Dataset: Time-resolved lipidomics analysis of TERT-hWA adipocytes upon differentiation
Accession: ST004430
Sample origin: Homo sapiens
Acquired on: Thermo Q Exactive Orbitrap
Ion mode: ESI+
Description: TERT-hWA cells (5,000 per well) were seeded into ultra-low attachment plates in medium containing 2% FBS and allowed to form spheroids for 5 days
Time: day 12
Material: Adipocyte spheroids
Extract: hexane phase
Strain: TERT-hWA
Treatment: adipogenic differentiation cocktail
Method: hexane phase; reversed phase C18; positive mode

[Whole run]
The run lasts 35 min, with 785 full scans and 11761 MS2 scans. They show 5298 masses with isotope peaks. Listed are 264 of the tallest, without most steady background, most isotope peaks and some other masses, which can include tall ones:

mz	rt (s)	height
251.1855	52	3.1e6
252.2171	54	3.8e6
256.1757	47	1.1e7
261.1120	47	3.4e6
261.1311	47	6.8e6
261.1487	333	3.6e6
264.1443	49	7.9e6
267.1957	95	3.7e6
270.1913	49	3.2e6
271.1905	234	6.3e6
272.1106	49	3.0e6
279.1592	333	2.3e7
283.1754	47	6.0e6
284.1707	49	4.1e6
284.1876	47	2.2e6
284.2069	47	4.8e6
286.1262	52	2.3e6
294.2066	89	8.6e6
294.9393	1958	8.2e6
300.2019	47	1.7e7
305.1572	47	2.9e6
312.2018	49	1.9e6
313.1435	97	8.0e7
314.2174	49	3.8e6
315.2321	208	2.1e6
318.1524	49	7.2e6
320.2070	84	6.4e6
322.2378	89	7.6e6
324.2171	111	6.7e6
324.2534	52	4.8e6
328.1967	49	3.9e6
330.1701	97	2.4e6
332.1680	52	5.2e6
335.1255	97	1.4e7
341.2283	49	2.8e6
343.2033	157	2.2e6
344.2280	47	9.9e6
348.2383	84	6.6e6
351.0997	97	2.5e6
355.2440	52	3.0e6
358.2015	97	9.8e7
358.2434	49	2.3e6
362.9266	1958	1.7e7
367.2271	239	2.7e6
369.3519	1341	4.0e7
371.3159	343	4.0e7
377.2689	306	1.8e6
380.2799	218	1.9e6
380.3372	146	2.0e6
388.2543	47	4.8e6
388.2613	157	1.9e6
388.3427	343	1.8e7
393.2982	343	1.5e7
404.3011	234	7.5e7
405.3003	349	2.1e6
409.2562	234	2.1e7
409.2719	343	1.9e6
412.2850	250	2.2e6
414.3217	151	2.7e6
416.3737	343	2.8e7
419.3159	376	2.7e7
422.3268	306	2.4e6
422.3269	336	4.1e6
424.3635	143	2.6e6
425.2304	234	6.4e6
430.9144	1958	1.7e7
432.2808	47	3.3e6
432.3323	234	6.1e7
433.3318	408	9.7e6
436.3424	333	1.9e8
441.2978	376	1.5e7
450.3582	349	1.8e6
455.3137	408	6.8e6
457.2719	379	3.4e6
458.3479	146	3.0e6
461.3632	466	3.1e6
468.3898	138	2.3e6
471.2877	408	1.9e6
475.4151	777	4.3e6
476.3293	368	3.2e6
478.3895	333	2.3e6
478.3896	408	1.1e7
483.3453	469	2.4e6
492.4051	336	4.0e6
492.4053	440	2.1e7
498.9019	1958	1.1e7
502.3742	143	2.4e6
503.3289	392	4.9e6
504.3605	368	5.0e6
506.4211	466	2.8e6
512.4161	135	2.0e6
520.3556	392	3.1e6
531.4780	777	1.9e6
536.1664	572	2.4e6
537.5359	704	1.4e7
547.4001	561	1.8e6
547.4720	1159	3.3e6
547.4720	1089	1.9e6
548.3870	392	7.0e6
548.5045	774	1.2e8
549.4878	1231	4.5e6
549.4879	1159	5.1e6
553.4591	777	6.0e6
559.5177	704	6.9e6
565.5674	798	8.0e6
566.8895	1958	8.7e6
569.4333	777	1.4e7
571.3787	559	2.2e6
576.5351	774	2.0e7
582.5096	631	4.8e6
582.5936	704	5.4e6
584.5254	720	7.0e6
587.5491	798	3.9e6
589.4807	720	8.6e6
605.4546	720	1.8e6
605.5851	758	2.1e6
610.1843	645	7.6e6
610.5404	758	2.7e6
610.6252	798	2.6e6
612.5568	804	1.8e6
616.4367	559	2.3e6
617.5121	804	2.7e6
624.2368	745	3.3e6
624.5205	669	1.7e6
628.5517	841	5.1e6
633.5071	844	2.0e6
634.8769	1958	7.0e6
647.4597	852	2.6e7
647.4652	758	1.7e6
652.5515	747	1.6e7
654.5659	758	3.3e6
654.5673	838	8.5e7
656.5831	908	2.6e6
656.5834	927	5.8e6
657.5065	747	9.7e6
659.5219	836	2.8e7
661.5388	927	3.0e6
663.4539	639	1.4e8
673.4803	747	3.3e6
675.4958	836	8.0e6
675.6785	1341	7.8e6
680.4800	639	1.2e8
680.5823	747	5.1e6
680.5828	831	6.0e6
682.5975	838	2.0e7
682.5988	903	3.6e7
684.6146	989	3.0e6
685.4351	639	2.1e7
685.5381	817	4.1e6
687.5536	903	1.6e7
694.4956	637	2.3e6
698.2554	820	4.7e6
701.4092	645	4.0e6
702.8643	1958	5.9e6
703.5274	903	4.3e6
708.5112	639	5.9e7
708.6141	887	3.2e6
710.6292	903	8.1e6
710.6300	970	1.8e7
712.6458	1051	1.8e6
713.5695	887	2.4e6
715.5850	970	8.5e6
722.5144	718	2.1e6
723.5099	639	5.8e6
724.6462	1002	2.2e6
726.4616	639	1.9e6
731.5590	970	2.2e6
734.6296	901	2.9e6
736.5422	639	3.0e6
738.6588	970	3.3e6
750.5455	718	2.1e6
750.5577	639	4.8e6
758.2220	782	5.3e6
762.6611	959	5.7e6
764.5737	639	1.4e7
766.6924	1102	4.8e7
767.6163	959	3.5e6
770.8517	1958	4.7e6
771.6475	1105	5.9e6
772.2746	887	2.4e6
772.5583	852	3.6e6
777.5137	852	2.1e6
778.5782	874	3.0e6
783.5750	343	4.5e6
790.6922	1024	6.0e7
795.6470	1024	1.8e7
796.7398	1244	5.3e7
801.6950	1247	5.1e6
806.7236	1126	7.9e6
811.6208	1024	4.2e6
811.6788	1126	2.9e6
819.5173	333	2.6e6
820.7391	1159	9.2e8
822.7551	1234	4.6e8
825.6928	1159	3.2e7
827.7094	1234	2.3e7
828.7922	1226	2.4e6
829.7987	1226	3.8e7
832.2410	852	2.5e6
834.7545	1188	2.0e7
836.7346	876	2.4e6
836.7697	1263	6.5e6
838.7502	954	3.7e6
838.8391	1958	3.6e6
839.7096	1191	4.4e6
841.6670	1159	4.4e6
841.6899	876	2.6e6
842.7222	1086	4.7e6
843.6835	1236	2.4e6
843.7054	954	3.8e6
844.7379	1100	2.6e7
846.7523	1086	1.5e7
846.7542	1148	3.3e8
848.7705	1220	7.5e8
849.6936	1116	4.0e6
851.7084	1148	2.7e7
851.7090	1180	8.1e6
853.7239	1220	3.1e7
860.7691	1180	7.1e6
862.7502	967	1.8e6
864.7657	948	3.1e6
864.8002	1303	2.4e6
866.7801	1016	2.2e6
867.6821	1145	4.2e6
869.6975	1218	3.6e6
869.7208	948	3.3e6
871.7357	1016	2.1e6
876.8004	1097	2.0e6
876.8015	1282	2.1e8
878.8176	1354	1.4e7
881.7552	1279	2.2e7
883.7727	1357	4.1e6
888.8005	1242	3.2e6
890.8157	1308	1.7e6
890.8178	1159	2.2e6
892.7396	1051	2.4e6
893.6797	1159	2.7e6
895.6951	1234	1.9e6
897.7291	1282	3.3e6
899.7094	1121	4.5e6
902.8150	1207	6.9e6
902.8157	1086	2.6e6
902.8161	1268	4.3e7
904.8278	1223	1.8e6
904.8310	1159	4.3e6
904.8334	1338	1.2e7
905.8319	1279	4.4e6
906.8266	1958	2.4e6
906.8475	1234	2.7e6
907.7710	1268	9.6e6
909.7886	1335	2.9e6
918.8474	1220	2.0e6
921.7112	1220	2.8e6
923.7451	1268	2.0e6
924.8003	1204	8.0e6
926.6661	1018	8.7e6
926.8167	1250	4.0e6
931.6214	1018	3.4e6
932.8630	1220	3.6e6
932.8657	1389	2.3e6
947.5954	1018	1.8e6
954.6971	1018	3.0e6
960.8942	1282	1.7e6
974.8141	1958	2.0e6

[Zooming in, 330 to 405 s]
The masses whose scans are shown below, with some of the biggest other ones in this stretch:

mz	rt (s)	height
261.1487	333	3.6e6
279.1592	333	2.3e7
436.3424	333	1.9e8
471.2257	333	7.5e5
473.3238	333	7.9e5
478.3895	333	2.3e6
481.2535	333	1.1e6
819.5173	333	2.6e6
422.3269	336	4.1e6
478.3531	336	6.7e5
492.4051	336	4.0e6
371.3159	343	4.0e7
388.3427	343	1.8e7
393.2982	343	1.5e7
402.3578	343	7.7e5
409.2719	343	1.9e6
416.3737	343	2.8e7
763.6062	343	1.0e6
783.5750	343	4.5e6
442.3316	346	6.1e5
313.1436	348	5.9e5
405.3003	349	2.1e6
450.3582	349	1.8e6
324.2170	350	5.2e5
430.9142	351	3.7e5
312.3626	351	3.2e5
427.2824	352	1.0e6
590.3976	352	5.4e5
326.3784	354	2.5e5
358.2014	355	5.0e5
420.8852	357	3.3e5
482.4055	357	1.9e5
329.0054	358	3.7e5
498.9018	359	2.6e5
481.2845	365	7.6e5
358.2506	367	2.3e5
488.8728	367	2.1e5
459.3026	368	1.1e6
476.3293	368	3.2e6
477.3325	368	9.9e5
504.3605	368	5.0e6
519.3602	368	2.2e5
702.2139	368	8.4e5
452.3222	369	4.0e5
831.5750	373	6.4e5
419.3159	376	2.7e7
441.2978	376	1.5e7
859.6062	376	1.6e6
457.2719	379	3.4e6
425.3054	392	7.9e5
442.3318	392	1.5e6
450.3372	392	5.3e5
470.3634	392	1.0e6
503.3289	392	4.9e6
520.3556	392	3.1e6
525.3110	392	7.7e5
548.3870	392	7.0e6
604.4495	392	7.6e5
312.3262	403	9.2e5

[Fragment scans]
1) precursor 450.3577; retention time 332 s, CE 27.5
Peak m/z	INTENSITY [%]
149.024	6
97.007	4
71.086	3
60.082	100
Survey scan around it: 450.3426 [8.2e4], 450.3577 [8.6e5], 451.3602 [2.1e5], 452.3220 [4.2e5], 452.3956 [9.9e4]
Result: Composition C27H48NO4+; not identified further. Estimated probability 0.97.
Peak formulas, by exact mass: 60.082 C3H10N+ | 149.024 C8H5O3+

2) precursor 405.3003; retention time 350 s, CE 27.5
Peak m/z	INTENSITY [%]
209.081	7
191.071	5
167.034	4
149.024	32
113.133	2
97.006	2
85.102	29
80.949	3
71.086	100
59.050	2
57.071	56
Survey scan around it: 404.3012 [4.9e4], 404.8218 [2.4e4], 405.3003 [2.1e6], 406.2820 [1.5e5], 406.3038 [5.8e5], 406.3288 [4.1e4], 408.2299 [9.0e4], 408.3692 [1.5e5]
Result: Likely formula C25H40O4 ([M+H]+, ion C25H41O4+). Estimated probability 0.95.
Candidates for C25H40O4 [M+H]+, with the chance of each: 1-O-heptyl 2-O-(8-methylnonyl) benzene-1,2-dicarboxylate, CCCCCCCOC(=O)c1ccccc1C(=O)OCCCCCCCC(C)C (0.20) | CC(C)CCCCCCCOC(=O)c1ccccc1C(=O)OCCCCC(C)C (in silico) (0.10) | CC(C)CCCCCCOC(=O)c1ccccc1C(=O)OCCCCCC(C)C (0.05) | CCCCCCCCCCOC(=O)c1ccccc1C(=O)OC(C(C)C)C(C)C (0.04) | something else (0.61)
Peak formulas, by exact mass: 57.071 C4H9+ | 71.086 C5H11+ | 85.102 C6H13+ | 149.024 C8H5O3+ | 191.071 C11H11O3+ | 209.081 C11H13O4+ (loss of C14H28)

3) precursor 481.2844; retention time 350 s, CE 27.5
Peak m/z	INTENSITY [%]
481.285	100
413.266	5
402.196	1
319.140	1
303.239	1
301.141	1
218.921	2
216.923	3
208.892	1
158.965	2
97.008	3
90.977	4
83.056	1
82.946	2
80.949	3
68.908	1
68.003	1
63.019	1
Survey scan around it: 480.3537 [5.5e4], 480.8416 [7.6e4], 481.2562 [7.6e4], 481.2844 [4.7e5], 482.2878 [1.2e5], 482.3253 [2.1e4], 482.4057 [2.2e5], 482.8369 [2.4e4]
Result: Tentative composition C28H43NaO3P+. This ion alone may not settle the call.

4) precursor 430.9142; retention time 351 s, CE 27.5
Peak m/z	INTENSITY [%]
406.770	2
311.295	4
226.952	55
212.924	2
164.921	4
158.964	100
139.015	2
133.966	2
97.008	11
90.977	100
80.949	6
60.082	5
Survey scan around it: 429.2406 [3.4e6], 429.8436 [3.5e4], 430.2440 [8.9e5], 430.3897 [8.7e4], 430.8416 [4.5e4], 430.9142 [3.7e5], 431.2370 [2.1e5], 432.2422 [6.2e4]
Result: Reads as salt cluster ion. Estimated probability 0.84.

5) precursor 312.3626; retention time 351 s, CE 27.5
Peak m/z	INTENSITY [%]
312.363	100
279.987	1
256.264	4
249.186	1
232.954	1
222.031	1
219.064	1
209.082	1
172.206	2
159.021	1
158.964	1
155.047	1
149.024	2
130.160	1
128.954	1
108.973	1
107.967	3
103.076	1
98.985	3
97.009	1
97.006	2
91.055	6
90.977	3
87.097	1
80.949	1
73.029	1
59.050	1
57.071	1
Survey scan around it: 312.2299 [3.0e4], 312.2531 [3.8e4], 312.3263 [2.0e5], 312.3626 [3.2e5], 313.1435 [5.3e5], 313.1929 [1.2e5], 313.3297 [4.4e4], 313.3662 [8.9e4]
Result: Tentative composition C21H46N+. This spectrum alone may not be enough to confirm it.

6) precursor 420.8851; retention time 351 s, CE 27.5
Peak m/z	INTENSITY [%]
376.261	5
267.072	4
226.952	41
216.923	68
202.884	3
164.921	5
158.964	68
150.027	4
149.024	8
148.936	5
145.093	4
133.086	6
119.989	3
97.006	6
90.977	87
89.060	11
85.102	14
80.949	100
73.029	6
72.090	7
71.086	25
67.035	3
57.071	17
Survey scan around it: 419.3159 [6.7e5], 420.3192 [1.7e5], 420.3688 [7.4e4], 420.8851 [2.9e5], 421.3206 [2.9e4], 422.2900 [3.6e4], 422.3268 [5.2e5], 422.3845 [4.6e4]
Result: Reads as inorganic or metal-containing ion. Estimated probability 0.80.

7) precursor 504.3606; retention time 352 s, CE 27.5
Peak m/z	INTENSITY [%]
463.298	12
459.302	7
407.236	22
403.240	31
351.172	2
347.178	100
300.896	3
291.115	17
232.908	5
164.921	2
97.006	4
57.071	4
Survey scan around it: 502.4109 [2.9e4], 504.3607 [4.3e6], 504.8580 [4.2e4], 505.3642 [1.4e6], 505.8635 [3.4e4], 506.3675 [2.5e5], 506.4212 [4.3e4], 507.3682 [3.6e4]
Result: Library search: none. Ranked ion formulas (unconfirmed): C30H51NO3P+ 0.27.

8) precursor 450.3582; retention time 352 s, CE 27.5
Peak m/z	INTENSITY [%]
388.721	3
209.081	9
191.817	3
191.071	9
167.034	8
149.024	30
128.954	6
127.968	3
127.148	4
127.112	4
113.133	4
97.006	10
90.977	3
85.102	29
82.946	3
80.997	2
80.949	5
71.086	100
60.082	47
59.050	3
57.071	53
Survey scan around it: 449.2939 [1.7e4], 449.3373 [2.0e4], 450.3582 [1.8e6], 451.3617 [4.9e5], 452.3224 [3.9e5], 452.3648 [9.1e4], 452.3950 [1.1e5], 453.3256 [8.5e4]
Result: Composition C27H48NO4+; not identified further. Estimated probability 0.99.
Peak formulas, by exact mass: 57.071 C4H9+ | 71.086 C5H11+ | 85.102 C6H13+ | 113.133 C8H17+ | 149.024 C8H5O3+ | 167.034 C8H7O4+ | 191.071 C11H11O3+ | 209.081 C11H13O4+

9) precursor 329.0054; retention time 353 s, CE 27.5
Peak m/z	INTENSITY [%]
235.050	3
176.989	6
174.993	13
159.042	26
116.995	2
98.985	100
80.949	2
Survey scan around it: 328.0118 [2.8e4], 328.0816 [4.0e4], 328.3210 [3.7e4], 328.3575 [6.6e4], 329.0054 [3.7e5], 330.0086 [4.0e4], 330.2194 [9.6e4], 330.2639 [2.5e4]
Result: Tentative composition C9H19Cl3O4P+. The selected precursor is its M+2 isotope peak.

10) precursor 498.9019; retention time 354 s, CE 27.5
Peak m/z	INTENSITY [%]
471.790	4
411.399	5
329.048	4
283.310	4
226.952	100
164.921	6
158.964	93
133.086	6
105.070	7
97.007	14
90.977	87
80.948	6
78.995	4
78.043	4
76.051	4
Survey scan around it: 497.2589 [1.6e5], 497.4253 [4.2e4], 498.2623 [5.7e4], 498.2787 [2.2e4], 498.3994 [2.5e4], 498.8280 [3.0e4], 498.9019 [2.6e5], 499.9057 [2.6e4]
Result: Reads as salt cluster ion. Estimated probability 0.96.

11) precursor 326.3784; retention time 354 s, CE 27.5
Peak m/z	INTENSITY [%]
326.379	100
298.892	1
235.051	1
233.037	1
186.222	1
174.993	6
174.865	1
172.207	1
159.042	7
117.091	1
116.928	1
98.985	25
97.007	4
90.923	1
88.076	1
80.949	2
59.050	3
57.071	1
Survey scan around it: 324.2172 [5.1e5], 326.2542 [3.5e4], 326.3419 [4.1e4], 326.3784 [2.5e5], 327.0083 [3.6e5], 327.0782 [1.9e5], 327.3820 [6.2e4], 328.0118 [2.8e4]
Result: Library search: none. No confident formula. Fragments with one fitting formula: 117.091 C6H13O2+, 59.050 C3H7O+.

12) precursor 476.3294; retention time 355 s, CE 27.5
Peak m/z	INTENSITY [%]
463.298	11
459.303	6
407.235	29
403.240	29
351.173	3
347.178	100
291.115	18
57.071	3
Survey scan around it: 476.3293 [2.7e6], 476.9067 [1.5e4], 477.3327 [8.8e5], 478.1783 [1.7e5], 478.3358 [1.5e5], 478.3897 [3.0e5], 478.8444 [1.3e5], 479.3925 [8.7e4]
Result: Comes out with scan 3, and the two masses fit one molecule, C28H43O3P, as [M+Na]+ there and [M+NH4]+ here. Tentatively bis(2,4-ditert-butylphenyl) hydrogen phosphite, CC(C)(C)c1ccc(OP(O)Oc2ccc(C(C)(C)C)cc2C(C)(C)C)c(C(C)(C)C)c1 (C28H43O3P, [M+NH4]+). Estimated probability 0.57. Class: Benzene and substituted derivatives.
Candidates for C28H43O3P [M+NH4]+, with the chance of each: bis(2,4-ditert-butylphenyl) hydrogen phosphite, CC(C)(C)c1ccc(OP(O)Oc2ccc(C(C)(C)C)cc2C(C)(C)C)c(C(C)(C)C)c1 (0.57) | something else (0.43)
Peak formulas, by exact mass: 291.115 C16H20O3P+ (loss of C12H27N) | 347.178 C20H28O3P+ (loss of C8H19N) | 403.240 C24H36O3P+ (loss of C4H11N) | 459.303 C28H44O3P+ (loss of NH3)

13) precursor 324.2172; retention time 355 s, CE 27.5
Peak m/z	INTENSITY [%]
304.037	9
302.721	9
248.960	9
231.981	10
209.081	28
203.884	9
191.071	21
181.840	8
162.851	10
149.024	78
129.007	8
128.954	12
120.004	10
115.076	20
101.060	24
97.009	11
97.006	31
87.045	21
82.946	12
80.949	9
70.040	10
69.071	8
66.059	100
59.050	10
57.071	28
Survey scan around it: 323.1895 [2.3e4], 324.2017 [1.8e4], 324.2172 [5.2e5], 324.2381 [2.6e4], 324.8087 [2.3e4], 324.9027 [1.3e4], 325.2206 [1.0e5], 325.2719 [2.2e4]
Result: Tentative composition C18H30NO4+.

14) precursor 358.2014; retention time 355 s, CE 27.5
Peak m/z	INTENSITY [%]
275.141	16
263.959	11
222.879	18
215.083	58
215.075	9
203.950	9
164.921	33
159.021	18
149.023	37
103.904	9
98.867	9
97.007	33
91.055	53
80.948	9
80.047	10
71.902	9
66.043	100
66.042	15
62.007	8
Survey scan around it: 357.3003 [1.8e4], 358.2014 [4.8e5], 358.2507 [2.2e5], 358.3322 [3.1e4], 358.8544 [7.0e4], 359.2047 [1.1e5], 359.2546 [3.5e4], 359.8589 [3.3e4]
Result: Tentative composition C21H28NO4+. This spectrum alone may not be enough to confirm it. Some main peaks are unassigned, so the spectrum may be mixed.

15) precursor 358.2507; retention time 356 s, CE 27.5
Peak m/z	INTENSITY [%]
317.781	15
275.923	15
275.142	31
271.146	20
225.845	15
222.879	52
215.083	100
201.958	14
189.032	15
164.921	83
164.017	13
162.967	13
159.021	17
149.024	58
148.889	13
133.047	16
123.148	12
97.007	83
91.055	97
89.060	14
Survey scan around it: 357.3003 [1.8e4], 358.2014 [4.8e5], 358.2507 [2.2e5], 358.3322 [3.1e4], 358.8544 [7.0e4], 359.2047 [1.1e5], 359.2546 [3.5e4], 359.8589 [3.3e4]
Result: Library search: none. Ranked ion formulas (unconfirmed): C19H37NO3P+ 0.34. Fragments with one fitting formula: 91.055 C7H7+, 89.060 C4H9O2+. Possible markers: 91.055 (benzyl or tropylium). The spectrum may be mixed.

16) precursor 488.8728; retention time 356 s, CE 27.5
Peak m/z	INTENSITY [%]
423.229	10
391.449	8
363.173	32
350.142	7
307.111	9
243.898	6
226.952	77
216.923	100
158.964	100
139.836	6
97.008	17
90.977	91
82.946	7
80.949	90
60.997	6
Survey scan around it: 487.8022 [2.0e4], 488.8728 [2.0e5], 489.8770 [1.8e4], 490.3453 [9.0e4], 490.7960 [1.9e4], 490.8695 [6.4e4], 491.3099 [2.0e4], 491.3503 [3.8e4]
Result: Reads as inorganic or metal-containing ion. Estimated probability 0.80.

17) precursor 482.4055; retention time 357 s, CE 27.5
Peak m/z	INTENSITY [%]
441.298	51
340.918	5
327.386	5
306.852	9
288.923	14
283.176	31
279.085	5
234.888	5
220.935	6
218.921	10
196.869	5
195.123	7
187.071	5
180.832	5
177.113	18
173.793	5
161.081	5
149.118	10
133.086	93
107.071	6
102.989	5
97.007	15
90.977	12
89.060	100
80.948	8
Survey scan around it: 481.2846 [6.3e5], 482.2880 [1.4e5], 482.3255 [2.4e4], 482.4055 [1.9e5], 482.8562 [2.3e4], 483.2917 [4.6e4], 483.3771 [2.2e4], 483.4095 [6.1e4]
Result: Likely formula C25H52O7 ([M+NH4]+, ion C25H56NO7+). A better scan would help confirm this. Estimated probability 0.91. The spectrum may be mixed.
Candidates for C25H52O7 [M+NH4]+, with the chance of each: CCCCCCCCCCCCCOCCOCCOCCOCCOCCOCCO (0.26) | CC(C)CCCCCCCCCCOCCOCCOCCOCCOCCOCCO (0.04) | CCCCCCCCCCCC(C)OCCOCCOCCOCCOCCOCCO (in silico) (0.03) | something else (0.67)
Peak formulas, by exact mass: 107.071 C4H11O3+ | 149.118 C7H17O3+ | 161.081 C7H13O4+ | 195.123 C8H19O5+ | 283.176 C12H27O7+ (loss of C13H29N)

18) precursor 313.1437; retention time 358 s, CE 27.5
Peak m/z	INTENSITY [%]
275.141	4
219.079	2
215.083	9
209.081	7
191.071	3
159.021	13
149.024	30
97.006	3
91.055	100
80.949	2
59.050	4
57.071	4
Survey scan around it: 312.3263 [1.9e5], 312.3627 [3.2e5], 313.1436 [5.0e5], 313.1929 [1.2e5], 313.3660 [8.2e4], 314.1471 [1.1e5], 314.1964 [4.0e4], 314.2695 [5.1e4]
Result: [M+H]+ of C19H20O4; probably Benzyl butyl phthalate, CCCCOC(=O)c1ccccc1C(=O)OCc1ccccc1 or a near isomer. Estimated probability 0.83. Class: Benzene and substituted derivatives.
Peak formulas, by exact mass: 57.071 C4H9+ | 91.055 C7H7+ | 149.024 C8H5O3+ (loss of C11H16O) | 209.081 C11H13O4+ (loss of C8H8)

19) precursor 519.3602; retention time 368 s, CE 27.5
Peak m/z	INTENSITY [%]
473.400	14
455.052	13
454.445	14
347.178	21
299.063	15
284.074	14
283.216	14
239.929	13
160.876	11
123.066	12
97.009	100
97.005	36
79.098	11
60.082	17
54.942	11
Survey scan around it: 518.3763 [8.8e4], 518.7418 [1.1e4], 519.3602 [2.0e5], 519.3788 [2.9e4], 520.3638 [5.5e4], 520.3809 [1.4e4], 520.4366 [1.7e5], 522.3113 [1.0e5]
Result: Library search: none. No confident formula. Fragments with one fitting formula: 123.066 C4H11O4+, 60.082 C3H10N+.

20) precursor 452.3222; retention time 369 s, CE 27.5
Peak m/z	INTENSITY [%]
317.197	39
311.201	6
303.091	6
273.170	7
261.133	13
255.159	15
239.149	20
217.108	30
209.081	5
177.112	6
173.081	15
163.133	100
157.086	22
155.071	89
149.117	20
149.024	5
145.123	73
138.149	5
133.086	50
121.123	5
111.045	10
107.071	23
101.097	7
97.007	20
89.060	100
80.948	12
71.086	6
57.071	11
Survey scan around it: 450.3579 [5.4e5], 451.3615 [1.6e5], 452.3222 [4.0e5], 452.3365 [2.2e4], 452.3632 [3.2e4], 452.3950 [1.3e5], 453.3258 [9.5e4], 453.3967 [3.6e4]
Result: Likely Bis[2-(2-butoxyethoxy)ethyl] hexandioate, CCCCOCCOCCOC(=O)CCCCC(=O)OCCOCCOCCCC (C22H42O8, [M+NH4]+). Estimated probability 0.71.
Candidates for C22H42O8 [M+NH4]+, with the chance of each: Bis[2-(2-butoxyethoxy)ethyl] hexandioate, CCCCOCCOCCOC(=O)CCCCC(=O)OCCOCCOCCCC (0.71) | something else (0.29)
Peak formulas, by exact mass: 57.071 C4H9+ | 71.086 C5H11+ | 89.060 C4H9O2+ | 101.097 C6H13O+ | 107.071 C4H11O3+ | 111.045 C6H7O2+ | 133.086 C6H13O3+ | 145.123 C8H17O2+ | 149.024 C8H5O3+ | 149.117 C7H17O3+ | 155.071 C8H11O3+ | 157.086 C8H13O3+ | 163.133 C8H19O3+ | 173.081 C8H13O4+ | 177.112 C8H17O4+ | 209.081 C11H13O4+ | 217.108 C10H17O5+ | 239.149 C10H23O6+

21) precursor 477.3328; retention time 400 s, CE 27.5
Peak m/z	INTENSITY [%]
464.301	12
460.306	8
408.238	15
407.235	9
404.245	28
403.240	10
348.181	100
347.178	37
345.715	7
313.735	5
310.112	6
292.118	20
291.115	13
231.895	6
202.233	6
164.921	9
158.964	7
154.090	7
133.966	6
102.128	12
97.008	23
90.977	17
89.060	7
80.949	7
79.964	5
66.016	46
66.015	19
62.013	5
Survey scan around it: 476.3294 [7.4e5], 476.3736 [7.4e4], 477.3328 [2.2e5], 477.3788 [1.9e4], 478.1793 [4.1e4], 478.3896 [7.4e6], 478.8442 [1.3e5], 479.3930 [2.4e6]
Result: Tentative composition C28H47NO3P+. The selected precursor is its M+1 isotope peak.

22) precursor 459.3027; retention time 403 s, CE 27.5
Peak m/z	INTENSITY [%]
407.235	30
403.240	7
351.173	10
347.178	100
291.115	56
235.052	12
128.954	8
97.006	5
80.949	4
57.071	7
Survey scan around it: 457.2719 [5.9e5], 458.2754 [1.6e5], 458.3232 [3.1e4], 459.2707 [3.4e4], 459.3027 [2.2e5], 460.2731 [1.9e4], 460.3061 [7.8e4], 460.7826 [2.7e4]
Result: This mass peaks at the same time as that of scan 12, and together they fit one molecule, C28H43O3P, as [M+NH4]+ there and [M+H]+ here. Tentatively bis(2,4-ditert-butylphenyl) hydrogen phosphite, CC(C)(C)c1ccc(OP(O)Oc2ccc(C(C)(C)C)cc2C(C)(C)C)c(C(C)(C)C)c1 (C28H43O3P, [M+H]+). Estimated probability 0.60. Class: Benzene and substituted derivatives.
Candidates for C28H43O3P [M+H]+, with the chance of each: bis(2,4-ditert-butylphenyl) hydrogen phosphite, CC(C)(C)c1ccc(OP(O)Oc2ccc(C(C)(C)C)cc2C(C)(C)C)c(C(C)(C)C)c1 (0.60) | something else (0.40)
Peak formulas, by exact mass: 57.071 C4H9+ | 97.006 CH6O3P+ | 235.052 C12H12O3P+ | 291.115 C16H20O3P+ (loss of C12H24) | 347.178 C20H28O3P+ (loss of C8H16) | 403.240 C24H36O3P+ (loss of C4H8)

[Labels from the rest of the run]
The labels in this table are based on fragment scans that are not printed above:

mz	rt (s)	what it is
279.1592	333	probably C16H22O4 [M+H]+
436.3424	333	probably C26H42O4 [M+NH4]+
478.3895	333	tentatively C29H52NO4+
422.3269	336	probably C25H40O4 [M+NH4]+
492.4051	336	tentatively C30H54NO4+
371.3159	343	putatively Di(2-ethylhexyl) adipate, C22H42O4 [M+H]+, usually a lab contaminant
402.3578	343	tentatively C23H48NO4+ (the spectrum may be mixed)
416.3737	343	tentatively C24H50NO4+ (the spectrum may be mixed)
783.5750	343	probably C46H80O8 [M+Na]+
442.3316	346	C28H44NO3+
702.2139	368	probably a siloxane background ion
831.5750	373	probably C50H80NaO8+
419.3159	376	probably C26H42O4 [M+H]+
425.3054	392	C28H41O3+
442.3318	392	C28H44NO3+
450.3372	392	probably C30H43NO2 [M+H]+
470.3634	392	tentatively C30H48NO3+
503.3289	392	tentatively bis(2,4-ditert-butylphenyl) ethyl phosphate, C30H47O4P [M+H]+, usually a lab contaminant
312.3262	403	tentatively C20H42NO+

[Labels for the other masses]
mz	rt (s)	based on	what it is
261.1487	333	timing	probably [M+H-H2O]+ of the molecule that gives 279.1592 (C16H22O4)
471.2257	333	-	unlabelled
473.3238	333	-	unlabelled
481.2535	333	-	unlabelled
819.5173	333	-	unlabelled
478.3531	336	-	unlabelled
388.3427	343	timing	probably [M+NH4]+ of the molecule that gives 371.3159 (putatively Di(2-ethylhexyl) adipate), usually a lab contaminant
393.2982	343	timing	probably [M+Na]+ of the molecule that gives 371.3159 (putatively Di(2-ethylhexyl) adipate), usually a lab contaminant
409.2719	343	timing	probably [M+K]+ of the molecule that gives 371.3159 (putatively Di(2-ethylhexyl) adipate), usually a lab contaminant
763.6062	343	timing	probably [2M+Na]+ of the molecule that gives 371.3159 (putatively Di(2-ethylhexyl) adipate), usually a lab contaminant
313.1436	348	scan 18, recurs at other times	likely Benzyl butyl phthalate or an isomer, C19H20O4 [M+H]+, usually a lab contaminant (perhaps background, or a peak's tail)
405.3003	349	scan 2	probably C25H40O4 [M+H]+
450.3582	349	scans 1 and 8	C27H48NO4+
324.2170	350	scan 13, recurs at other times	tentatively C18H30NO4+ (perhaps background, or a peak's tail)
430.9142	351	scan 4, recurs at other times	probably a salt cluster ion (perhaps background, or a peak's tail)
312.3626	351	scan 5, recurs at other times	tentatively C21H46N+ (perhaps background, or a peak's tail)
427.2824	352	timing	probably [M+Na]+ of the molecule that gives 405.3003 (C25H40O4)
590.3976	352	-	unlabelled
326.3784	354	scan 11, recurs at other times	unlabelled (perhaps background, or a peak's tail)
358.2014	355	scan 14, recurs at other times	tentatively C21H28NO4+ (the spectrum may be mixed) (perhaps background, or a peak's tail)
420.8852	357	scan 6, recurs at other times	probably an inorganic or metal-containing ion (perhaps background, or a peak's tail)
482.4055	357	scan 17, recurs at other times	probably C25H52O7 [M+NH4]+ (the spectrum may be mixed) (perhaps background, or a peak's tail)
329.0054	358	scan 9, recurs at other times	perhaps an isotope peak of C9H19Cl3O4P+ (perhaps background, or a peak's tail)
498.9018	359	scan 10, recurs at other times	probably a salt cluster ion (perhaps background, or a peak's tail)
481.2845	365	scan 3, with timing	probably [M+Na]+ of the molecule that gives 476.3293 (C28H43O3P), usually a lab contaminant
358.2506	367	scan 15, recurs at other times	unlabelled (perhaps background, or a peak's tail)
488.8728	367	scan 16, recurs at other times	probably an inorganic or metal-containing ion (perhaps background, or a peak's tail)
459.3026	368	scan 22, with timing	probably [M+H]+ of the molecule that gives 476.3293 (C28H43O3P), usually a lab contaminant
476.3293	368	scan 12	tentatively bis(2,4-ditert-butylphenyl) hydrogen phosphite, C28H43O3P [M+NH4]+, usually a lab contaminant
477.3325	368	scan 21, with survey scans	probably an isotope peak of 476.3293
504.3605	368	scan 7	unlabelled
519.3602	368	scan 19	unlabelled
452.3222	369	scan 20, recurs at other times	likely Bis[2-(2-butoxyethoxy)ethyl] hexandioate, C22H42O8 [M+NH4]+, usually a lab contaminant (perhaps background, or a peak's tail)
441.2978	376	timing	probably [M+Na]+ of the molecule that gives 419.3159 (C26H42O4)
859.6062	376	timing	probably [2M+Na]+ of the molecule that gives 419.3159 (C26H42O4)
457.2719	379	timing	probably [M+K]+ of the molecule that gives 419.3159 (C26H42O4)
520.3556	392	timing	probably [M+NH4]+ of the molecule that gives 503.3289 (tentatively bis(2,4-ditert-butylphenyl) ethyl phosphate), usually a lab contaminant
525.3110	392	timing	probably [M+Na]+ of the molecule that gives 503.3289 (tentatively bis(2,4-ditert-butylphenyl) ethyl phosphate), usually a lab contaminant
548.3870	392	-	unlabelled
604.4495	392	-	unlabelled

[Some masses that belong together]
- At 333 s, 2 masses probably come from one molecule, C16H22O4: 279.1592 [M+H]+ and 261.1487 [M+H-H2O]+.
- At 343 s, 5 masses probably come from one molecule, putatively Di(2-ethylhexyl) adipate (C22H42O4), usually a lab contaminant: 371.3159 [M+H]+, 393.2982 [M+Na]+, 388.3427 [M+NH4]+, 409.2719 [M+K]+ and 763.6062 [2M+Na]+.
- At 349 s, 2 masses probably come from one molecule, C25H40O4: 405.3003 [M+H]+ and 427.2824 [M+Na]+.
- At 368 s, 3 masses probably come from one molecule, tentatively bis(2,4-ditert-butylphenyl) hydrogen phosphite (C28H43O3P), usually a lab contaminant: 476.3293 [M+NH4]+, 459.3026 [M+H]+ and 481.2845 [M+Na]+.
- At 376 s, 4 masses probably come from one molecule, C26H42O4: 419.3159 [M+H]+, 441.2978 [M+Na]+, 457.2719 [M+K]+ and 859.6062 [2M+Na]+.
- At 392 s, 3 masses probably come from one molecule, tentatively bis(2,4-ditert-butylphenyl) ethyl phosphate (C30H47O4P), usually a lab contaminant: 503.3289 [M+H]+, 525.3110 [M+Na]+ and 520.3556 [M+NH4]+.